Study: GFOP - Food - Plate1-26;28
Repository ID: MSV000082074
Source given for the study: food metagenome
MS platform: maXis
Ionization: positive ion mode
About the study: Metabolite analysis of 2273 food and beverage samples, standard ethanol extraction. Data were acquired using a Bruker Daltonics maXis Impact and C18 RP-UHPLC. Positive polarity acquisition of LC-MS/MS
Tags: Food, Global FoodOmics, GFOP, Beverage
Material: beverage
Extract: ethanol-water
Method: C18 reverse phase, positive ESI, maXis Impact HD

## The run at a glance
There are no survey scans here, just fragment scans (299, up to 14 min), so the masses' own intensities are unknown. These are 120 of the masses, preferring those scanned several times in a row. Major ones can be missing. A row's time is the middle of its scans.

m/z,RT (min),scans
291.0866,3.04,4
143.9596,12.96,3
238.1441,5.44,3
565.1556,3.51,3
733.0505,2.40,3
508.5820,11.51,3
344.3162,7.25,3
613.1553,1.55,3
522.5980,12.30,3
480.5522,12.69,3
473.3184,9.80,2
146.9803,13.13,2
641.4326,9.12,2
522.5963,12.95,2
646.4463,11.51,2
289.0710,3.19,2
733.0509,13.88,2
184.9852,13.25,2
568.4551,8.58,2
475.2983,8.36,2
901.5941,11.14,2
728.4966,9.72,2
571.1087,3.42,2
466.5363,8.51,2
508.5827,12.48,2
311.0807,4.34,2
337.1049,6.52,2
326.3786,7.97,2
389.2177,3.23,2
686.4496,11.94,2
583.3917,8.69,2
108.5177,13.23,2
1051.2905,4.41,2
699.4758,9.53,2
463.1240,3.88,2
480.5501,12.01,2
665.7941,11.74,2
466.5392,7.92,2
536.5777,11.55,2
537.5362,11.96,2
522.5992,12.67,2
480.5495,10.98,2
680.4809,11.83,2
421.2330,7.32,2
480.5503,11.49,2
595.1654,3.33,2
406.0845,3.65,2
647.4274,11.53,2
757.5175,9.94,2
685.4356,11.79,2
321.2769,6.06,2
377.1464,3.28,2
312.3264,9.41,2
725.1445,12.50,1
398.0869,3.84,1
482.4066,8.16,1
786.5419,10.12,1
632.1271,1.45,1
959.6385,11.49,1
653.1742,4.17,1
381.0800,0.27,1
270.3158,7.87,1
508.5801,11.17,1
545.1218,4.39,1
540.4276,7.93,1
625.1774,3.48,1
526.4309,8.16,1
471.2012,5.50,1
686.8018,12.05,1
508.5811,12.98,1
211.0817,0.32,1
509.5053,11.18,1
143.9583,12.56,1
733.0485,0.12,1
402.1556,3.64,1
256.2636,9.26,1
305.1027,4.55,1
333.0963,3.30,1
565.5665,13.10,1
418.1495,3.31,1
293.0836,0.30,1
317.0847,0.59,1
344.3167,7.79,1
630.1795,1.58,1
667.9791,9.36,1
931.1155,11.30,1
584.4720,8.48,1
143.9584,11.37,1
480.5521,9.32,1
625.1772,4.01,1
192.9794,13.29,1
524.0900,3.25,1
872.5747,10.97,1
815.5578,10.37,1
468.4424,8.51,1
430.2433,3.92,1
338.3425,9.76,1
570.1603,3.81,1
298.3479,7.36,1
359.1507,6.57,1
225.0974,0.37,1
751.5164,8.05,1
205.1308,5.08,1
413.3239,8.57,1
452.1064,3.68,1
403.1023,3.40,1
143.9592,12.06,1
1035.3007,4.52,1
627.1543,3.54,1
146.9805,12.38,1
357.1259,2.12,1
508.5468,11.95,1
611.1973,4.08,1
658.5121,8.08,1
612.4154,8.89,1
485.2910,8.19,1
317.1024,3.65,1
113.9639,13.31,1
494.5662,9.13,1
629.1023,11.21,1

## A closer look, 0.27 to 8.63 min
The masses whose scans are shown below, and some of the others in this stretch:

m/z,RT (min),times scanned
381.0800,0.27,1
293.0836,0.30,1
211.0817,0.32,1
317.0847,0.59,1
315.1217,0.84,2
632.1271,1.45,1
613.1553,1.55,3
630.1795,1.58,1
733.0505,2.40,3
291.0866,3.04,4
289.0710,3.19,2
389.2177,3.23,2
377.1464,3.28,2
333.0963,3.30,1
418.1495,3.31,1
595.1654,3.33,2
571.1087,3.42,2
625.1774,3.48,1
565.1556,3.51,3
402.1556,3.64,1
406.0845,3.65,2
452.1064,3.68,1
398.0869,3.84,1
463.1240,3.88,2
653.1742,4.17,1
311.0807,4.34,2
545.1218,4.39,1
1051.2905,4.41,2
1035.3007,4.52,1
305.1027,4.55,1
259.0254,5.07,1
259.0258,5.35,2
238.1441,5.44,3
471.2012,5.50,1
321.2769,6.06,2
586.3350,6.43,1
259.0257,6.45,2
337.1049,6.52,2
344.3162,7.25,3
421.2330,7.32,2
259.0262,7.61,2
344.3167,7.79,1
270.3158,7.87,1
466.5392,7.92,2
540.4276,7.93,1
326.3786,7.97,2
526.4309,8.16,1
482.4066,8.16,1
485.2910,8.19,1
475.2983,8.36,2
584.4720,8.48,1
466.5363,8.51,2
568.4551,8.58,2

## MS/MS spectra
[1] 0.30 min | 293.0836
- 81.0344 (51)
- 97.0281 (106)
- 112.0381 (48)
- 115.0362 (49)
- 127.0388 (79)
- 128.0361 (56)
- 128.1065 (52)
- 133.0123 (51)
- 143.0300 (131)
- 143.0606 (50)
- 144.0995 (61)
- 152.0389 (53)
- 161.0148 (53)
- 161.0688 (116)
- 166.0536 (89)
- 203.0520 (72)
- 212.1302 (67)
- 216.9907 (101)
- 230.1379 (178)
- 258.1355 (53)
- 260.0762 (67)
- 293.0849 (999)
Ion formula probably C9H18NaO9+. This ion alone may not settle the call.

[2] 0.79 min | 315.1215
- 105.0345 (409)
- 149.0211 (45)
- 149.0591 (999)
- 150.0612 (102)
[M+H]+ of C18H18O5; probably Diethylene glycol dibenzoate, O=C(OCCOCCOC(=O)c1ccccc1)c1ccccc1 or a near isomer.
Peak assignments:
105.0345 C7H5O+
149.0591 C9H9O2+
Candidates for C18H18O5 [M+H]+, with the chance of each:
Diethylene glycol dibenzoate, O=C(OCCOCCOC(=O)c1ccccc1)c1ccccc1 0.42
other 0.58

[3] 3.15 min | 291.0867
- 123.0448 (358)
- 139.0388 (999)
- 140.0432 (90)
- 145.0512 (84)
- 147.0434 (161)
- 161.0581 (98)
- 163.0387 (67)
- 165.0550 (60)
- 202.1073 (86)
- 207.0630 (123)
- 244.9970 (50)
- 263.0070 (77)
Tentatively epicatechin, Oc1cc(O)c2c(c1)OC(c1ccc(O)c(O)c1)C(O)C2 or a related isomer (C15H14O6, [M+H]+). A better scan would help confirm this.
Peak assignments:
123.0448 C7H7O2+
139.0388 C7H7O3+
147.0434 C9H7O2+
163.0387 C9H7O3+
165.0550 C9H9O3+
Candidates for C15H14O6 [M+H]+, with the chance of each:
epicatechin, Oc1cc(O)c2c(c1)OC(c1ccc(O)c(O)c1)C(O)C2 0.25
Oc1cc(O)c(CC2OC2c2ccc(O)c(O)c2)c(O)c1 0.12
3`,4,4`,5,7-Pentahydroxyflavan, Oc1cc(O)c2c(c1)OC(c1ccc(O)c(O)c1)CC2O 0.06
other 0.57

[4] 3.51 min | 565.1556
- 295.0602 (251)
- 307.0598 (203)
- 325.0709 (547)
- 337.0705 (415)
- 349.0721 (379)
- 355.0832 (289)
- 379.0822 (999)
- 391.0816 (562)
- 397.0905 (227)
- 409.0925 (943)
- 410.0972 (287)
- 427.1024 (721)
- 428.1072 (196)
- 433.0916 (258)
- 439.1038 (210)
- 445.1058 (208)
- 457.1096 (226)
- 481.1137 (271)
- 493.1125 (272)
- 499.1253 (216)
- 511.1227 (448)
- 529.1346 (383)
Ion formula C26H29O14+; adduct and structure open. Class: Flavonoids.
Peak assignments:
295.0602 C17H11O5+
307.0598 C18H11O5+
325.0709 C18H13O6+
337.0705 C19H13O6+
355.0832 C19H15O7+
397.0905 C21H17O8+
427.1024 C22H19O9+
433.0916 C24H17O8+
439.1038 C23H19O9+
481.1137 C25H21O10+
493.1125 C26H21O10+
499.1253 C25H23O11+
511.1227 C26H23O11+ (loss of 3 H2O)
529.1346 C26H25O12+ (loss of 2 H2O)

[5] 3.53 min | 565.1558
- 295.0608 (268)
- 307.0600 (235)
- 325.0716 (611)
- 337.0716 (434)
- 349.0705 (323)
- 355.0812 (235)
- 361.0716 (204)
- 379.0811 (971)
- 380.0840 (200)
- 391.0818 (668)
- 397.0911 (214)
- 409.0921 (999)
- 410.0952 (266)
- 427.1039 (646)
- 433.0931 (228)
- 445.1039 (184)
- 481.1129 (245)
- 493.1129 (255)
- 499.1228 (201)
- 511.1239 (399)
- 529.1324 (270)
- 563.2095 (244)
Ion formula C26H29O14+; adduct and structure open. Class: Flavonoids.
Peak assignments:
295.0608 C17H11O5+
307.0600 C18H11O5+
325.0716 C18H13O6+
337.0716 C19H13O6+
355.0812 C19H15O7+
397.0911 C21H17O8+
427.1039 C22H19O9+
433.0931 C24H17O8+
481.1129 C25H21O10+
493.1129 C26H21O10+
499.1228 C25H23O11+
511.1239 C26H23O11+ (loss of 3 H2O)
529.1324 C26H25O12+ (loss of 2 H2O)

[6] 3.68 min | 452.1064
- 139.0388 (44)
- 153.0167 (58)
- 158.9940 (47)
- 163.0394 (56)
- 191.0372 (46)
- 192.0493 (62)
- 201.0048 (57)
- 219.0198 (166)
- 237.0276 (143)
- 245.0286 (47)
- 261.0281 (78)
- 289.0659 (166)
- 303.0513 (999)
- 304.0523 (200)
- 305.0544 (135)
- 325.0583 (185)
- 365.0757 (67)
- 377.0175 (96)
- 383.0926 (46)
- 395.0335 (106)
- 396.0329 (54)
Candidate ion formulas, none certain: C15H23N3O11P+, score 0.20.

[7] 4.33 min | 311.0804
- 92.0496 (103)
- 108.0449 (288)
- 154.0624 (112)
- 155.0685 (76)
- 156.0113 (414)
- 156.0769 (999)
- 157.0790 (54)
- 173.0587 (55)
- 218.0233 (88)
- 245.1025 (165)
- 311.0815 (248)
Likely Sulfadimethoxine, COc1cc(NS(=O)(=O)c2ccc(N)cc2)nc(OC)n1 (C12H14N4O4S, [M+H]+). Class: Benzene and substituted derivatives.
Peak assignments:
92.0496 C6H6N+ (*c1ccc(N)cc1)
108.0449 C6H6NO+
154.0624 C8H10O3+•
156.0113 C6H6NO2S+ (*S(=O)(=O)c1ccc(N)cc1)
156.0769 C6H10N3O2+ (*Nc1cc(OC)nc(OC)n1)
218.0233 C6H8N3O4S+ (*S(=O)(=O)Nc1cc(OC)nc(OC)n1)
245.1025 C12H13N4O2+ (loss of H2O2S)
311.0815 precursor
Candidates for C12H14N4O4S [M+H]+, with the chance of each:
Sulfadimethoxine, COc1cc(NS(=O)(=O)c2ccc(N)cc2)nc(OC)n1 0.79
sulphamoprine, COc1cc(OC)nc(NS(=O)(=O)c2ccc(N)cc2)n1 0.09
Sulfadoxine, COc1ncnc(NS(=O)(=O)c2ccc(N)cc2)c1OC 0.05
other 0.07

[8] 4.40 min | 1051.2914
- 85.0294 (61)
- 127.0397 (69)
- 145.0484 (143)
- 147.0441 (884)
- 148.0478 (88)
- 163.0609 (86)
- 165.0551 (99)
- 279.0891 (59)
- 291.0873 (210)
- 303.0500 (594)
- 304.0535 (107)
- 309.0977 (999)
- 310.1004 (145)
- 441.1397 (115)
Ion C47H55O27+, likely [M+H]+ of C47H54O27; structure open. Class: Flavonoids.
Peak assignments:
85.0294 C4H5O2+
127.0397 C6H7O3+
147.0441 C9H7O2+
163.0609 C6H11O5+
165.0551 C9H9O3+
291.0873 C15H15O6+
303.0500 C15H11O7+
309.0977 C15H17O7+
441.1397 C20H25O11+
Candidates for C47H54O27 [M+H]+, with the chance of each:
Camelliquercetiside A, CC1OC(OCC2OC(Oc3c(-c4ccc(O)c(O)c4)oc4cc(O)cc(O)c4c3=O)C(OC(=O)C=Cc3ccc(O)cc3)C(OC3OCC(O)C(O)C3O)C2O)C(O)C(OC2OC(CO)C(O)C(O)C2O)C1O 0.11
other 0.89

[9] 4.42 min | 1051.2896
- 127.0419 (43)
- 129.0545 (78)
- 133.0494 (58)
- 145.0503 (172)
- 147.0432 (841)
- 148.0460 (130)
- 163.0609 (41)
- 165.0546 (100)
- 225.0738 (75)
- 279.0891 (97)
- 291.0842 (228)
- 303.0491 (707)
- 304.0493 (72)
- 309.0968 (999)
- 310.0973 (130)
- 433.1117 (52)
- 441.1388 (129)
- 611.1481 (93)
Ion C47H55O27+, likely [M+H]+ of C47H54O27; structure open. Class: Flavonoids.
Peak assignments:
129.0545 C6H9O3+
133.0494 C5H9O4+
145.0503 C6H9O4+
147.0432 C9H7O2+
163.0609 C6H11O5+
165.0546 C9H9O3+
303.0491 C15H11O7+
309.0968 C15H17O7+
433.1117 C21H21O10+
441.1388 C20H25O11+
Candidates for C47H54O27 [M+H]+, with the chance of each:
Camelliquercetiside A, CC1OC(OCC2OC(Oc3c(-c4ccc(O)c(O)c4)oc4cc(O)cc(O)c4c3=O)C(OC(=O)C=Cc3ccc(O)cc3)C(OC3OCC(O)C(O)C3O)C2O)C(O)C(OC2OC(CO)C(O)C(O)C2O)C1O 0.11
other 0.89

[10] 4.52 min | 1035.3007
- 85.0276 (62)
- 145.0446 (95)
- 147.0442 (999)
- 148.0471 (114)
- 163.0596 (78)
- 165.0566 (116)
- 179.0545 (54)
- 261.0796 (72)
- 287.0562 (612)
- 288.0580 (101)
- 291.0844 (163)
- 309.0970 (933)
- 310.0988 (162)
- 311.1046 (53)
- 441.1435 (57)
Tentatively CC1OC(OCC2OC(Oc3c(-c4ccc(O)cc4)oc4cc(O)cc(O)c4c3=O)C(OC(=O)C=Cc3ccc(O)cc3)C(OC3OCC(O)C(O)C3O)C2O)C(O)C(OC2OC(CO)C(O)C(O)C2O)C1O or a related isomer (C47H54O26, [M+H]+).
Peak assignments:
85.0276 C4H5O2+
147.0442 C9H7O2+
163.0596 C6H11O5+
179.0545 C6H11O6+
287.0562 C15H11O6+
309.0970 C15H17O7+
441.1435 C13H29O16+
Candidates for C47H54O26 [M+H]+, with the chance of each:
CC1OC(OCC2OC(Oc3c(-c4ccc(O)cc4)oc4cc(O)cc(O)c4c3=O)C(OC(=O)C=Cc3ccc(O)cc3)C(OC3OCC(O)C(O)C3O)C2O)C(O)C(OC2OC(CO)C(O)C(O)C2O)C1O 0.40
CC1OC(OCC2OC(Oc3c(-c4ccc(O)cc4)oc4cc(O)cc(O)c4c3=O)C(OC(=O)C=Cc3ccc(O)cc3)C(OC3OC(CO)C(O)C(O)C3O)C2O)C(O)C(OC2OCC(O)C(O)C2O)C1O (in silico) 0.04
other 0.56

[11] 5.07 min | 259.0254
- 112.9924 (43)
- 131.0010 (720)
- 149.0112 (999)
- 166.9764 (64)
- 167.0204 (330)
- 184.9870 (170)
Likely metal adduct ion.

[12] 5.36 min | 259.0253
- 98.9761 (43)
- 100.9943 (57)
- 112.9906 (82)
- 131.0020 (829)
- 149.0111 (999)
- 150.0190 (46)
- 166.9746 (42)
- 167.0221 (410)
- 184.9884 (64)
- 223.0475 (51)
Likely metal adduct ion.

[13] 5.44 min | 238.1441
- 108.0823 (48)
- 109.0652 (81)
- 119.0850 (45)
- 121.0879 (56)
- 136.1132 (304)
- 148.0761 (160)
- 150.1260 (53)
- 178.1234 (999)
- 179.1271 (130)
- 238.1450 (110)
Ion C13H20NO3+, likely [M+H]+ of C13H19NO3; structure open.
Peak assignments:
109.0652 C7H9O+
119.0850 C9H11+
136.1132 C9H14N+
148.0761 C9H10NO+ (loss of C4H10O2)
178.1234 C11H16NO+ (loss of C2H4O2)
238.1450 precursor

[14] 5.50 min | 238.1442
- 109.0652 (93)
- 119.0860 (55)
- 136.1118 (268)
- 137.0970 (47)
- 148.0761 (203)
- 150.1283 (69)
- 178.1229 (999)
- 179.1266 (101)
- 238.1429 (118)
Ion C13H20NO3+, likely [M+H]+ of C13H19NO3; structure open.
Peak assignments:
109.0652 C7H9O+
119.0860 C9H11+
136.1118 C9H14N+
137.0970 C9H13O+
148.0761 C9H10NO+ (loss of C4H10O2)
150.1283 C10H16N+ (loss of C3H4O3)
178.1229 C11H16NO+ (loss of C2H4O2)
238.1429 precursor

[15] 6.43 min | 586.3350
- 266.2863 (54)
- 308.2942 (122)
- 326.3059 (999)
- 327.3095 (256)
Tentatively the lipid PI-Cer 20:0;O2 (C26H52NO11P, [M+H]+).
Peak assignments:
308.2942 C20H38NO+
326.3059 C20H40NO2+

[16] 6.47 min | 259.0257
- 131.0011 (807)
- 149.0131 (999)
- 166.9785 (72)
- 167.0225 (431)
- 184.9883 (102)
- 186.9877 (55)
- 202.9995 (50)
Likely metal adduct ion.

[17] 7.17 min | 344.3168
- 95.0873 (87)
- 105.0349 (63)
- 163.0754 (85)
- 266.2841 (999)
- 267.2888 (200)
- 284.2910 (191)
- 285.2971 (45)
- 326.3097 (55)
Tentatively the lipid Cer 20:0;O2 (C20H41NO3, [M+H]+). A better scan would help confirm this.
Peak assignments:
266.2841 C18H36N+ (loss of C2H6O3)

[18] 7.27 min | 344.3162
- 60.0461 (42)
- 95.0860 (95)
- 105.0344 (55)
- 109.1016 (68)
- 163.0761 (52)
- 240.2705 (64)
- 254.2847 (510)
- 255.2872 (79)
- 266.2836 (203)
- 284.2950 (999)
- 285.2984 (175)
Tentatively the lipid Cer 20:0;O2 (C20H41NO3, [M+H]+).
Peak assignments:
95.0860 C7H11+
109.1016 C8H13+
254.2847 C17H36N+ (loss of C3H6O3)
266.2836 C18H36N+ (loss of C2H6O3)
284.2950 C18H38NO+ (loss of C2H4O2)

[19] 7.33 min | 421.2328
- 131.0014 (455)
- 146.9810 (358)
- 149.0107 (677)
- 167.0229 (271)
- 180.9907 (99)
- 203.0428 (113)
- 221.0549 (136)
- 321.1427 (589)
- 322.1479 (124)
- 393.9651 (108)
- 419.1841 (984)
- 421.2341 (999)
[M+Na]+ of C18H39O7P: Tri(butoxyethyl)phosphate, CCCCOCCOP(=O)(OCCOCCCC)OCCOCCCC.

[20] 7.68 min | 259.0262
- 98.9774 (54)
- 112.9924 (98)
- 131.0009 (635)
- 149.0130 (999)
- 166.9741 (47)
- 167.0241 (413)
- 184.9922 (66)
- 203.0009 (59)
Likely metal adduct ion.

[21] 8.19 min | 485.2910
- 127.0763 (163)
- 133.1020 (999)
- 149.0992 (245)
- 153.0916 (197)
Likely CCCc1ccc(C2OC(C(O)CO)C3OC(c4ccc(CCC)cc4)OC(CCC)C3O2)cc1 (C29H40O6, [M+H]+).
Peak assignments:
127.0763 C7H11O2+
133.1020 C10H13+
153.0916 C9H13O2+
Candidates for C29H40O6 [M+H]+, with the chance of each:
CCCc1ccc(C2OC(C(O)CO)C3OC(c4ccc(CCC)cc4)OC(CCC)C3O2)cc1 0.87
other 0.13

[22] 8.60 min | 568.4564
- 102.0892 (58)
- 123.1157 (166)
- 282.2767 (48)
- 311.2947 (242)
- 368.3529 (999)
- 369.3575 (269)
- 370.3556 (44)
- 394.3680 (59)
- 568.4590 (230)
Ion C33H62NO6+, likely [M+H]+ of C33H61NO6; structure open.
Peak assignments:
311.2947 C20H39O2+
368.3529 C23H46NO2+
394.3680 C25H48NO2+
568.4590 precursor
Candidates for C33H61NO6 [M+H]+, with the chance of each:
CCCCCCCCCCCCCCCCCC(=O)OCCN1C(C)(C)CC(OC(=O)CCC(=O)O)CC1(C)C (in silico) 0.21
other 0.79

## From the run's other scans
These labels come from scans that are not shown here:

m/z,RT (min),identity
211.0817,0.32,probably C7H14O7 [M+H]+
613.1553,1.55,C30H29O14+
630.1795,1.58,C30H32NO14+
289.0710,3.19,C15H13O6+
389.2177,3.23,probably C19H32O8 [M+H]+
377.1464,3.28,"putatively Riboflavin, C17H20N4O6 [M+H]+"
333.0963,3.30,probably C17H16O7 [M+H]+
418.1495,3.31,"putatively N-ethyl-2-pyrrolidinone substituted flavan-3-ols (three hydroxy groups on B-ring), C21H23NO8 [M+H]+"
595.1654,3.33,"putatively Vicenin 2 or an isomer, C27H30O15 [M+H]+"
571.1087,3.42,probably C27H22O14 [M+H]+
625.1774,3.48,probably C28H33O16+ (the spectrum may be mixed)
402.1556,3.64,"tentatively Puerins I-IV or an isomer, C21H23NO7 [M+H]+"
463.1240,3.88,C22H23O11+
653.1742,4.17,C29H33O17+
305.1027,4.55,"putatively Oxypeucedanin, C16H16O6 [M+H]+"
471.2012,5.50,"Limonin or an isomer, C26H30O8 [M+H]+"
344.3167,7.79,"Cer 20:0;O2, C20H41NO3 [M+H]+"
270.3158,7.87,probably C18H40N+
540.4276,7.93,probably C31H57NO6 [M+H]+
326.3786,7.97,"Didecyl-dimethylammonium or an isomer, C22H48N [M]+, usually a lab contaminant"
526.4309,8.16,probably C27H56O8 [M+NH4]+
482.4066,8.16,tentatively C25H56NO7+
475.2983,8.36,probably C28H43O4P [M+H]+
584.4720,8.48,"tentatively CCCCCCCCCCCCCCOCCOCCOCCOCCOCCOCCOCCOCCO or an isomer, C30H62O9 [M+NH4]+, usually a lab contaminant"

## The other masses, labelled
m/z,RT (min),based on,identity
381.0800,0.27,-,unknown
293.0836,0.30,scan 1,tentatively C9H18NaO9+
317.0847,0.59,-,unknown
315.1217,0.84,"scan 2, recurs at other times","likely Diethylene glycol dibenzoate or an isomer, C18H18O5 [M+H]+, usually a lab contaminant (perhaps background, or a peak's tail)"
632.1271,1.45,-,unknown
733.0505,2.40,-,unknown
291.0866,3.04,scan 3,"tentatively epicatechin or an isomer, C15H14O6 [M+H]+"
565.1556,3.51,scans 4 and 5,C26H29O14+
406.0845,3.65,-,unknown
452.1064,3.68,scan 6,unknown
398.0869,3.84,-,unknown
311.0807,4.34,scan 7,"likely Sulfadimethoxine, C12H14N4O4S [M+H]+, often an added standard"
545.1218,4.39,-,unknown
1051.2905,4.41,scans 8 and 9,probably C47H54O27 [M+H]+
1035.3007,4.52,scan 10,"tentatively CC1OC(OCC2OC(Oc3c(-c4ccc(O)cc4)oc4cc(O)cc(O)c4c3=O)C(OC(=O)C=Cc3ccc(O)cc3)C(OC3OCC(O)C(O)C3O)C2O)C(O)C(OC2OC(CO)C(O)C(O)C2O)C1O or an isomer, C47H54O26 [M+H]+"
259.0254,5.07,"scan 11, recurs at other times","probably a metal adduct ion (perhaps background, or a peak's tail)"
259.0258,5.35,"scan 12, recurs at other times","probably a metal adduct ion (perhaps background, or a peak's tail)"
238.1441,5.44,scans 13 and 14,probably C13H19NO3 [M+H]+
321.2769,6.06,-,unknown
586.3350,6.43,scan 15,"tentatively PI-Cer 20:0;O2, C26H52NO11P [M+H]+"
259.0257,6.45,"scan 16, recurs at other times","probably a metal adduct ion (perhaps background, or a peak's tail)"
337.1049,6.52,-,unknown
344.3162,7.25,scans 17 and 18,"tentatively Cer 20:0;O2, C20H41NO3 [M+H]+"
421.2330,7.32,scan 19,"likely Tri(butoxyethyl)phosphate, C18H39O7P [M+Na]+, usually a lab contaminant"
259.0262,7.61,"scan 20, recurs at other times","probably a metal adduct ion (perhaps background, or a peak's tail)"
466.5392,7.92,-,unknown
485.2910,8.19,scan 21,"likely CCCc1ccc(C2OC(C(O)CO)C3OC(c4ccc(CCC)cc4)OC(CCC)C3O2)cc1, C29H40O6 [M+H]+"
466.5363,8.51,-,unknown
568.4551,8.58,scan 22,probably C33H61NO6 [M+H]+